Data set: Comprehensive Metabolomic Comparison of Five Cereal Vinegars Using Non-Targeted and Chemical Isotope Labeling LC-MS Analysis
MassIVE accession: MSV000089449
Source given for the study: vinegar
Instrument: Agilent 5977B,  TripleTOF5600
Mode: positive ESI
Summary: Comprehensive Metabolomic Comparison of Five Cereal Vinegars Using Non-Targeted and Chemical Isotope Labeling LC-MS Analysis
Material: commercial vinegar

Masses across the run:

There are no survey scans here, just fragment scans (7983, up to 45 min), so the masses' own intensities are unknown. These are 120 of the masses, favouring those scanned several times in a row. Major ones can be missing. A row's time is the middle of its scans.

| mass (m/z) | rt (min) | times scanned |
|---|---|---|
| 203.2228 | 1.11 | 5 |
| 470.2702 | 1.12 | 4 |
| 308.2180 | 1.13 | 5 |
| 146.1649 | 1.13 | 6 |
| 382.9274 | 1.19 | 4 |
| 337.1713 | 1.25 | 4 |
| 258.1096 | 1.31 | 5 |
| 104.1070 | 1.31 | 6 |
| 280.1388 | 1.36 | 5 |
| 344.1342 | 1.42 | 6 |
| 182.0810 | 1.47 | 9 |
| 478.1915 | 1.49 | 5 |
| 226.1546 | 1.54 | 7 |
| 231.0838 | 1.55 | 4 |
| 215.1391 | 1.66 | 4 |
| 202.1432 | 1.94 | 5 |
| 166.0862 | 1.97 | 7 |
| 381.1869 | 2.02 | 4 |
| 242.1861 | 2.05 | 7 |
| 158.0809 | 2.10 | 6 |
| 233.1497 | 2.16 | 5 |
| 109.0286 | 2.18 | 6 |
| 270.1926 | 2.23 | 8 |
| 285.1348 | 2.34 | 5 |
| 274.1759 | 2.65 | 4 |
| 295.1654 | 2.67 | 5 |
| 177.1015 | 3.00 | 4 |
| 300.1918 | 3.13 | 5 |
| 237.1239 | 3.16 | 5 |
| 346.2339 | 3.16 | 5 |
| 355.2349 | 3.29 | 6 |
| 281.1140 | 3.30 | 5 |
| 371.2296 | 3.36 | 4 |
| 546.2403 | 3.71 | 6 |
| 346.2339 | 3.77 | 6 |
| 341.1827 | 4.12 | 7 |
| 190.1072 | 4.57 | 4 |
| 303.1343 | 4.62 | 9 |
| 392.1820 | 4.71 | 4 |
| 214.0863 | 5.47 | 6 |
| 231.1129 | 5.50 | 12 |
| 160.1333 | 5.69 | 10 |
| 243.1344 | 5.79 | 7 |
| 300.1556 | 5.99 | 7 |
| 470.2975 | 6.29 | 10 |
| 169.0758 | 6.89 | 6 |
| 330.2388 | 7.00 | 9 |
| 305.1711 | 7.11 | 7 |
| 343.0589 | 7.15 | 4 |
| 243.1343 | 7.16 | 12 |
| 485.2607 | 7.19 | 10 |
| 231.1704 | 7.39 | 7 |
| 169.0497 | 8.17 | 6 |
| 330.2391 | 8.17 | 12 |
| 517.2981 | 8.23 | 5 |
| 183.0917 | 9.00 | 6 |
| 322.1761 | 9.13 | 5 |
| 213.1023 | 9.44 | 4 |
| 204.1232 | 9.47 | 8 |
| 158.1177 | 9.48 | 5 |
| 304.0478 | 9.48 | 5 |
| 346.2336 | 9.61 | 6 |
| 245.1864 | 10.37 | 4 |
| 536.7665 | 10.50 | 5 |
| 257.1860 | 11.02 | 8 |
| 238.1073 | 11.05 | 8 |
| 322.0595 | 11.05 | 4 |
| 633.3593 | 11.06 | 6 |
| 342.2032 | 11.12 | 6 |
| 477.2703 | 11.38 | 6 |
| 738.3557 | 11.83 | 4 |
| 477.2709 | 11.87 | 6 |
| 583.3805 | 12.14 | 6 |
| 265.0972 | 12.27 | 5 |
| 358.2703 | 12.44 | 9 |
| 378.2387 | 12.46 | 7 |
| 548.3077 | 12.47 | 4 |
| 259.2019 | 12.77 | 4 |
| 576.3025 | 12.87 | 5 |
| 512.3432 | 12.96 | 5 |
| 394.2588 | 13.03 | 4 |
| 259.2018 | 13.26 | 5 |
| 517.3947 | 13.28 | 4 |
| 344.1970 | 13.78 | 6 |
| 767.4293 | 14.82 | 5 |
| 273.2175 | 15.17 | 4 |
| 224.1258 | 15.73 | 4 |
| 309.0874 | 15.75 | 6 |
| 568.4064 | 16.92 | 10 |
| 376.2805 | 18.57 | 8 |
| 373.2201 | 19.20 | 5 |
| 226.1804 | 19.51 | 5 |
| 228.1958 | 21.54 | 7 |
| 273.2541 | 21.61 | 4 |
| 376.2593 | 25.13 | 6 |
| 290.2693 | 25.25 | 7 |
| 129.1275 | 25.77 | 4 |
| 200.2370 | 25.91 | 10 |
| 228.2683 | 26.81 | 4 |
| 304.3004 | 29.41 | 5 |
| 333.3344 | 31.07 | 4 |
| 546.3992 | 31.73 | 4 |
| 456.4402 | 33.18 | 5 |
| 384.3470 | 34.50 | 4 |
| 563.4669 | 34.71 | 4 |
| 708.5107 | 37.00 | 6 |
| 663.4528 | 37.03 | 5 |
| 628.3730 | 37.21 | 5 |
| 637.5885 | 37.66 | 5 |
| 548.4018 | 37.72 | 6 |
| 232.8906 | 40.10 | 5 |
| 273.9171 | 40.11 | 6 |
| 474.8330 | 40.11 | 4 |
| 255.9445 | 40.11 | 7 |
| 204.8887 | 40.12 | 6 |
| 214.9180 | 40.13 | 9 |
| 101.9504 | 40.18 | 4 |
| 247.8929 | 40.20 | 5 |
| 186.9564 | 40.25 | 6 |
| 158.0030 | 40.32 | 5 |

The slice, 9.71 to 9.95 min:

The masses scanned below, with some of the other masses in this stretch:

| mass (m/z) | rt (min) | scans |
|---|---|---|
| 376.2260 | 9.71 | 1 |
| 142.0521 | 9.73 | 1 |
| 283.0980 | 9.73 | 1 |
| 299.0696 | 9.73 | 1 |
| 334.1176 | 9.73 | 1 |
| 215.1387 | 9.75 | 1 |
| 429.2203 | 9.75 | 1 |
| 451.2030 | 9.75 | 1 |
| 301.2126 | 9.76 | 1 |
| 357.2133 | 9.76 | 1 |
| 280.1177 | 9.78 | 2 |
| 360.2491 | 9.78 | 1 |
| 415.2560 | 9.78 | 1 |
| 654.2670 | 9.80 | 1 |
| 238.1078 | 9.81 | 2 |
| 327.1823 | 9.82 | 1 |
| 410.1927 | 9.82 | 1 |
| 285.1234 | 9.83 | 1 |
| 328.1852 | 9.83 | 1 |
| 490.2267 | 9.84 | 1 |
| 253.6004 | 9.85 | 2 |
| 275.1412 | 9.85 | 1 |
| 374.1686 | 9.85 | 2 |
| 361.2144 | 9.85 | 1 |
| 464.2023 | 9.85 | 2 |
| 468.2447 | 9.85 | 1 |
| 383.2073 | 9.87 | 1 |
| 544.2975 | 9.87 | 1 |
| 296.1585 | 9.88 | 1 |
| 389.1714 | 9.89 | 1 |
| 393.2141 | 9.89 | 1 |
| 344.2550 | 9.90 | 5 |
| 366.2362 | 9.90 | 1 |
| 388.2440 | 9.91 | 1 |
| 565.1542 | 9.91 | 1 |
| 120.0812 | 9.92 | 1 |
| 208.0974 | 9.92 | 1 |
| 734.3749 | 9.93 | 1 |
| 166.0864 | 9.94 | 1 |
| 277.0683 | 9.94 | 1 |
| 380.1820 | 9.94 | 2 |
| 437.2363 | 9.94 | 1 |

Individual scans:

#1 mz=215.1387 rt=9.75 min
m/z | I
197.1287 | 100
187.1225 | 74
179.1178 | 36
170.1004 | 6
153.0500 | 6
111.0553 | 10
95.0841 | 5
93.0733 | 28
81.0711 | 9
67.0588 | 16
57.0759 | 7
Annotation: Tentatively Dethiobiotin, CC1NC(=O)NC1CCCCCC(=O)O (C10H18N2O3, [M+H]+). Estimated probability 0.69.
Peaks: 81.0711: C6H9+ | 111.0553: C5H7N2O+ | 179.1178: C10H15N2O+ | 197.1287: C10H17N2O2+
Chance of each structure for C10H18N2O3 [M+H]+: Dethiobiotin, CC1NC(=O)NC1CCCCCC(=O)O: 0.69 | 6-(2-oxo-1,3-diazinan-4-yl)hexanoic acid, O=C(O)CCCCCC1CCNC(=O)N1: 0.05 | not listed: 0.26

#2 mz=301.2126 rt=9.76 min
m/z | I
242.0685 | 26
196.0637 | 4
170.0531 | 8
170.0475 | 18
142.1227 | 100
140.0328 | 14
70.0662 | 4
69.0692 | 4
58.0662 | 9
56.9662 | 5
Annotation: Ion formula probably C15H29N2O4+. Estimated probability 0.68.
Peaks: 58.0662: C3H8N+ | 142.1227: C8H16NO+

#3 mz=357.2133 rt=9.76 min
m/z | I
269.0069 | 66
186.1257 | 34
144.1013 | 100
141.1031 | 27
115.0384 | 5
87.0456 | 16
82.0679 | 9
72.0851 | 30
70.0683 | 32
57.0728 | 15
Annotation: Ion formula probably C16H29N4O5+. Estimated probability 0.71.
Peaks: 115.0384: C5H7O3+ | 141.1031: C7H13N2O+ | 144.1013: C7H14NO2+
Chance of each structure for C16H28N4O5 [M+H]+: CC(O)C(=O)NC(C(=O)NC(C)C(=O)N1CCCC1C(N)=O)C(C)C (in silico): 0.14 | not listed: 0.86

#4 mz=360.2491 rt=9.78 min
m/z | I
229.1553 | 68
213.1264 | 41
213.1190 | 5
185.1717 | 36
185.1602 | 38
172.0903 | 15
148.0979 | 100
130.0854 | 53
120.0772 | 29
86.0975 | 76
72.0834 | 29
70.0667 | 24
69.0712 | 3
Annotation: Likely formula C17H33N3O5 ([M+H]+, ion C17H34N3O5+). Estimated probability 0.99.
Peaks: 86.0975: C5H12N+ | 120.0772: C3H10N3O2+ | 130.0854: C6H12NO2+ | 148.0979: C6H14NO3+ | 213.1264: C15H17O+ | 229.1553: C11H21N2O3+

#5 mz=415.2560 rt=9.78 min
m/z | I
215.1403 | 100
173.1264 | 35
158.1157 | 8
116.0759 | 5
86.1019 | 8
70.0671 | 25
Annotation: Likely formula C19H34N4O6 ([M+H]+, ion C19H35N4O6+). This scan alone may not settle the call. Estimated probability 0.90.
Peaks: 215.1403: C10H19N2O3+

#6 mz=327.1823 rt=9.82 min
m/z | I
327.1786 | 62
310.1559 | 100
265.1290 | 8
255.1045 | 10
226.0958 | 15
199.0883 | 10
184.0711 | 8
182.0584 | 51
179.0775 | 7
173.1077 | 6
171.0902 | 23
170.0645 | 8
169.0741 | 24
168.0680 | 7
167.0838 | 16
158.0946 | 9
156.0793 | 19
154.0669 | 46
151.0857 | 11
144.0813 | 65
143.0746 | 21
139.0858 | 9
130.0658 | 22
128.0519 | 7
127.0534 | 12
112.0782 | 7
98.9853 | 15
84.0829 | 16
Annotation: Neutral losses: NH3 to 310.1559. Small ions: 144.0813 C10H10N+, 130.0658 C9H8N+. Commonly read as 130.0658 (indole methylene), though other structures fit. No formula scored well. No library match.

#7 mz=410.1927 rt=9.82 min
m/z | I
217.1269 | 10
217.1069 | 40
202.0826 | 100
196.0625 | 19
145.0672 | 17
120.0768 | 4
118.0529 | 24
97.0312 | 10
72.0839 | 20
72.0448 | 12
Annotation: Likely formula C19H27N3O7 ([M+H]+, ion C19H28N3O7+). This scan alone may not settle the call. Estimated probability 0.89.
Peaks: 72.0448: C3H6NO+ | 118.0529: C7H6N2+• | 196.0625: C12H8N2O+• | 202.0826: C7H12N3O4+ | 217.1069: C10H17O5+
Chance of each structure for C19H27N3O7 [M+H]+: CC(C)C(NC(=O)C(N)CC(O)C(=O)O)C(=O)NC(Cc1ccccc1)C(=O)O (in silico): 0.10 | CC(C)C(NC(=O)C(N)C(O)CC(=O)O)C(=O)NC(Cc1ccccc1)C(=O)O (in silico): 0.06 | not listed: 0.84

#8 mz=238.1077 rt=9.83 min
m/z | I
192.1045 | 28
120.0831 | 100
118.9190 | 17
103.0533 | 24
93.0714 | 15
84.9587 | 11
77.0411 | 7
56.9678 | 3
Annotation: The ion is C12H16NO4+. This scan alone may not settle the call. Some main peaks are unassigned, so the spectrum may be mixed.

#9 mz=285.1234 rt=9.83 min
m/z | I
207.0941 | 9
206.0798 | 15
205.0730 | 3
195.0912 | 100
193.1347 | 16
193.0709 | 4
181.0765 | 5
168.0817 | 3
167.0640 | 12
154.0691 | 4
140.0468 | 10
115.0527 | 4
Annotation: Likely formula C16H16N2O3 ([M+H]+, ion C16H17N2O3+). Estimated probability 0.70.
Peaks: 140.0468: C7H8O3+• | 181.0765: C12H9N2+ | 195.0912: C13H11N2+

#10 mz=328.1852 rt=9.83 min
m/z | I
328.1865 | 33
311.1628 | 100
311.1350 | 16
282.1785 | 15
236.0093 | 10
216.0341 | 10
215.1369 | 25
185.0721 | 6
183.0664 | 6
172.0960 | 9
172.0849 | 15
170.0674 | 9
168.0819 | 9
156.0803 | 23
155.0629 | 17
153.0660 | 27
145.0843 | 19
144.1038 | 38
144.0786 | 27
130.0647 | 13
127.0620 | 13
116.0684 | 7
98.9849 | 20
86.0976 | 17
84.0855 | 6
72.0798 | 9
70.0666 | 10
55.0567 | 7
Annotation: Small ions: 86.0976 C5H12N+, 72.0798 C4H10N+. Commonly read as 86.0976 (leucine or isoleucine immonium), though other structures fit. No formula scored well. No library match.

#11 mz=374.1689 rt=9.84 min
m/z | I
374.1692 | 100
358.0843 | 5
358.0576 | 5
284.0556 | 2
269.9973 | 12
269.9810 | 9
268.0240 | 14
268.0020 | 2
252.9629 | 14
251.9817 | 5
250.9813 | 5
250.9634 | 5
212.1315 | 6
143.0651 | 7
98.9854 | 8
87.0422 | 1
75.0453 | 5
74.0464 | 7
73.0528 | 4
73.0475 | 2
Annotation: Ion formula probably C17H25N3NaO5+. This ion alone may not settle the call.

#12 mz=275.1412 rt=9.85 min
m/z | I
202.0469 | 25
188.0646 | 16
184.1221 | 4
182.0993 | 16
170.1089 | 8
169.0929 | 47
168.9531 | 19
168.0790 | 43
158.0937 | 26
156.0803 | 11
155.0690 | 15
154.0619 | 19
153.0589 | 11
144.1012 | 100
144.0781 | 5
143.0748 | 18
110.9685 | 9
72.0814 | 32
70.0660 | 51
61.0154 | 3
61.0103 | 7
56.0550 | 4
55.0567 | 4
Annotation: Small ions: 72.0814 C4H10N+, 70.0660 C4H8N+. Commonly read as 70.0660 (proline immonium), though other structures fit. Candidate ion formulas, none certain: C12H23N2O3S+ 0.21. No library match.

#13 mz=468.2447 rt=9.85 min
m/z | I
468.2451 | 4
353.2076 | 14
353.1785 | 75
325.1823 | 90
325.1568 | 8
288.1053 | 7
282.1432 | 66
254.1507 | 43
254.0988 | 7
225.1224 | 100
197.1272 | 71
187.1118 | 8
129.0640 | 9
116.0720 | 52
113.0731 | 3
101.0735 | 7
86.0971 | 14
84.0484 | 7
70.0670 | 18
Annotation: Likely formula C21H33N5O7 ([M+H]+, ion C21H34N5O7+). This scan alone may not settle the call. Estimated probability 0.79.
Peaks: 86.0971: C5H12N+ | 116.0720: C5H10NO2+ | 187.1118: C13H15O+ | 197.1272: C8H15N5O+• | 254.1507: C12H20N3O3+ | 325.1568: C19H21N2O3+ | 353.2076: C18H29N2O5+ | 468.2451: C21H34N5O7+ precursor
Chance of each structure for C21H33N5O7 [M+H]+: CCC(C)C(NC(=O)C(CCC(N)=O)NC(=O)C1CCC(=O)N1)C(=O)N1CCCC1C(=O)O (in silico): 0.14 | not listed: 0.86

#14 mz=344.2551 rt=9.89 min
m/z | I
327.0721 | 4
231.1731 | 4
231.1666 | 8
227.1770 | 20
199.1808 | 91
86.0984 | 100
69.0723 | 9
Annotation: Likely formula C17H33N3O4 ([M+H]+, ion C17H34N3O4+). This scan alone may not settle the call. Estimated probability 0.74.
Peaks: 199.1808: C11H23N2O+ | 227.1770: C12H23N2O2+

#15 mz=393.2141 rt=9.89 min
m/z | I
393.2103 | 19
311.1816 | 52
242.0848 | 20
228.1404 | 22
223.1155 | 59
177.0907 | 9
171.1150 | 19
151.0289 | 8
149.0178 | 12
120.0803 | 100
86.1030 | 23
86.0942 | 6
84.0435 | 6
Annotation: Likely formula C19H28N4O5 ([M+H]+, ion C19H29N4O5+). Estimated probability 0.86. Class: Polypeptides. This scan alone may not settle the call.
Peaks: 120.0803: C8H10N+ | 177.0907: C11H13O2+ | 228.1404: C15H18NO+ | 393.2103: C19H29N4O5+ precursor

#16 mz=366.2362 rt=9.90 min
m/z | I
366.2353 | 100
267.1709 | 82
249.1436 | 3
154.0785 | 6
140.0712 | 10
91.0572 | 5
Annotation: Likely formula C17H33N3O4 ([M+Na]+, ion C17H33N3NaO4+). Estimated probability 0.96.
Peaks: 140.0712: C7H10NO2+ | 267.1709: C14H23N2O3+ | 366.2353: C17H33N3NaO4+ precursor

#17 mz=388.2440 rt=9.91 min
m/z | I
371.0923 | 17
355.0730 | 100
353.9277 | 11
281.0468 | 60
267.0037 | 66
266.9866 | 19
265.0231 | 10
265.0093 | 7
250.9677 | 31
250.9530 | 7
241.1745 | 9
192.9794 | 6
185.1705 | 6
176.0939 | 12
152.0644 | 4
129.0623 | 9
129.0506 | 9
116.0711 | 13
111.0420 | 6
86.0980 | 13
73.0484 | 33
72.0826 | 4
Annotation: Likely siloxane background ion. Estimated probability 0.95.

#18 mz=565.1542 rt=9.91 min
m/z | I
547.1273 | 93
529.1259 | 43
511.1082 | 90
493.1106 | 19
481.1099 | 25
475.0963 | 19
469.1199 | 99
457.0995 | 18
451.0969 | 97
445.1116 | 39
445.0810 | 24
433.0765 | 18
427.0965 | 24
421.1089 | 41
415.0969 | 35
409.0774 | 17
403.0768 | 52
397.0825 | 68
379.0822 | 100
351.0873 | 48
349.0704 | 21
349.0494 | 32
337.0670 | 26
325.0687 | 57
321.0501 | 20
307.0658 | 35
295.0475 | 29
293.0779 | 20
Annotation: Likely formula C26H28O14 ([M+H]+, ion C26H29O14+). Some main peaks are unassigned, so the spectrum may be mixed.

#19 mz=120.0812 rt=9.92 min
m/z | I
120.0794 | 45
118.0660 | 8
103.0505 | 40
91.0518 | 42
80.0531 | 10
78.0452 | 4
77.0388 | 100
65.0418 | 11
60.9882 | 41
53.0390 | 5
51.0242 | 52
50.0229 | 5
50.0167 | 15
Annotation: The ion is C8H10N+. Possibly formed in the source. Estimated probability 0.96.
Peaks: 51.0242: C4H3+ | 53.0390: C4H5+ | 77.0388: C6H5+

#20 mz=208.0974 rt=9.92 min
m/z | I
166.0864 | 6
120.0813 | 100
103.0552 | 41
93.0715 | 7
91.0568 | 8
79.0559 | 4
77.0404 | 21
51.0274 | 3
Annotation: Putatively N-acetylphenylalanine (C11H13NO3, [M+H]+): CC(=O)NC(Cc1ccccc1)C(=O)O. Compound class: Organic acids and derivatives > Carboxylic acids and derivatives.
Peaks: 103.0552: C8H7+ | 120.0813: C8H10N+ phenylalanine immonium

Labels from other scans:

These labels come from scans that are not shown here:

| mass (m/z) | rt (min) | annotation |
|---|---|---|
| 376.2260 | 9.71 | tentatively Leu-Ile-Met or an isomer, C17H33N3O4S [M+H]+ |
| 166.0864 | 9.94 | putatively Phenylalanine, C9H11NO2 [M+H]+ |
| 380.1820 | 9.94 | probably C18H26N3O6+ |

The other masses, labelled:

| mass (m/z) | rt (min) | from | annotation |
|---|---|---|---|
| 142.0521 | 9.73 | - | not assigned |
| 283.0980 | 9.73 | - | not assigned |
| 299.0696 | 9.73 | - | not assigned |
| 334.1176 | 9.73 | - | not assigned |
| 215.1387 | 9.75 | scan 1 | tentatively Dethiobiotin, C10H18N2O3 [M+H]+ |
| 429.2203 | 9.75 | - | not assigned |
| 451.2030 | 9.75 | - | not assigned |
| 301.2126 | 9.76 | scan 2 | tentatively C15H29N2O4+ |
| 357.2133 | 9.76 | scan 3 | tentatively C16H29N4O5+ |
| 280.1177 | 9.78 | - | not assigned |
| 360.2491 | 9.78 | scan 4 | probably C17H33N3O5 [M+H]+ |
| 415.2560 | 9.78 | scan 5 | probably C19H34N4O6 [M+H]+ |
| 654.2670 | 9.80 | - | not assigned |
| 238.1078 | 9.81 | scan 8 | probably C12H16NO4+ (the spectrum may be mixed) |
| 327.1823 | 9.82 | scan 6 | not assigned |
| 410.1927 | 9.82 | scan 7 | probably C19H27N3O7 [M+H]+ |
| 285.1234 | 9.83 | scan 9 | probably C16H16N2O3 [M+H]+ |
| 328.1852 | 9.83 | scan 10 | not assigned |
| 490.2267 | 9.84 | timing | probably [M+Na]+ of the molecule that gives 468.2447 (C21H33N5O7) |
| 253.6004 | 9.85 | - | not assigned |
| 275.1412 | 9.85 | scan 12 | not assigned |
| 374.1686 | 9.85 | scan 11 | tentatively C17H25N3NaO5+ |
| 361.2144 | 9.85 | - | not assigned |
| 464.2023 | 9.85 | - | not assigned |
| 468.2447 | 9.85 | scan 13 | probably C21H33N5O7 [M+H]+ |
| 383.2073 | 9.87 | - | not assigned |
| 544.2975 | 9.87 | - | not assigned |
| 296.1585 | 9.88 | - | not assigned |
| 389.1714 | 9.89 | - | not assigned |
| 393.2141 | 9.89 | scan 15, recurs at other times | probably C19H28N4O5 [M+H]+ (perhaps background, or a peak's tail) |
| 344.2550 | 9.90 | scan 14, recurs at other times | probably C17H33N3O4 [M+H]+ (perhaps background, or a peak's tail) |
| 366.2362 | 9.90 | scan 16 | probably C17H33N3O4 [M+Na]+ |
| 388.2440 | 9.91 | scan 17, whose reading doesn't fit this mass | not assigned |
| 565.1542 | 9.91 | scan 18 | probably C26H28O14 [M+H]+ (the spectrum may be mixed) |
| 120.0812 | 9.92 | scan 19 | probably C8H10N+ |
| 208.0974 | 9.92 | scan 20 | putatively N-acetylphenylalanine, C11H13NO3 [M+H]+ |
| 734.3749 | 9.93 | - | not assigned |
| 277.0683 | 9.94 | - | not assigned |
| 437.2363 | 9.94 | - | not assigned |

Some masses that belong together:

- At 9.85 min, 2 masses probably come from one molecule, C21H33N5O7: 468.2447 [M+H]+ and 490.2267 [M+Na]+.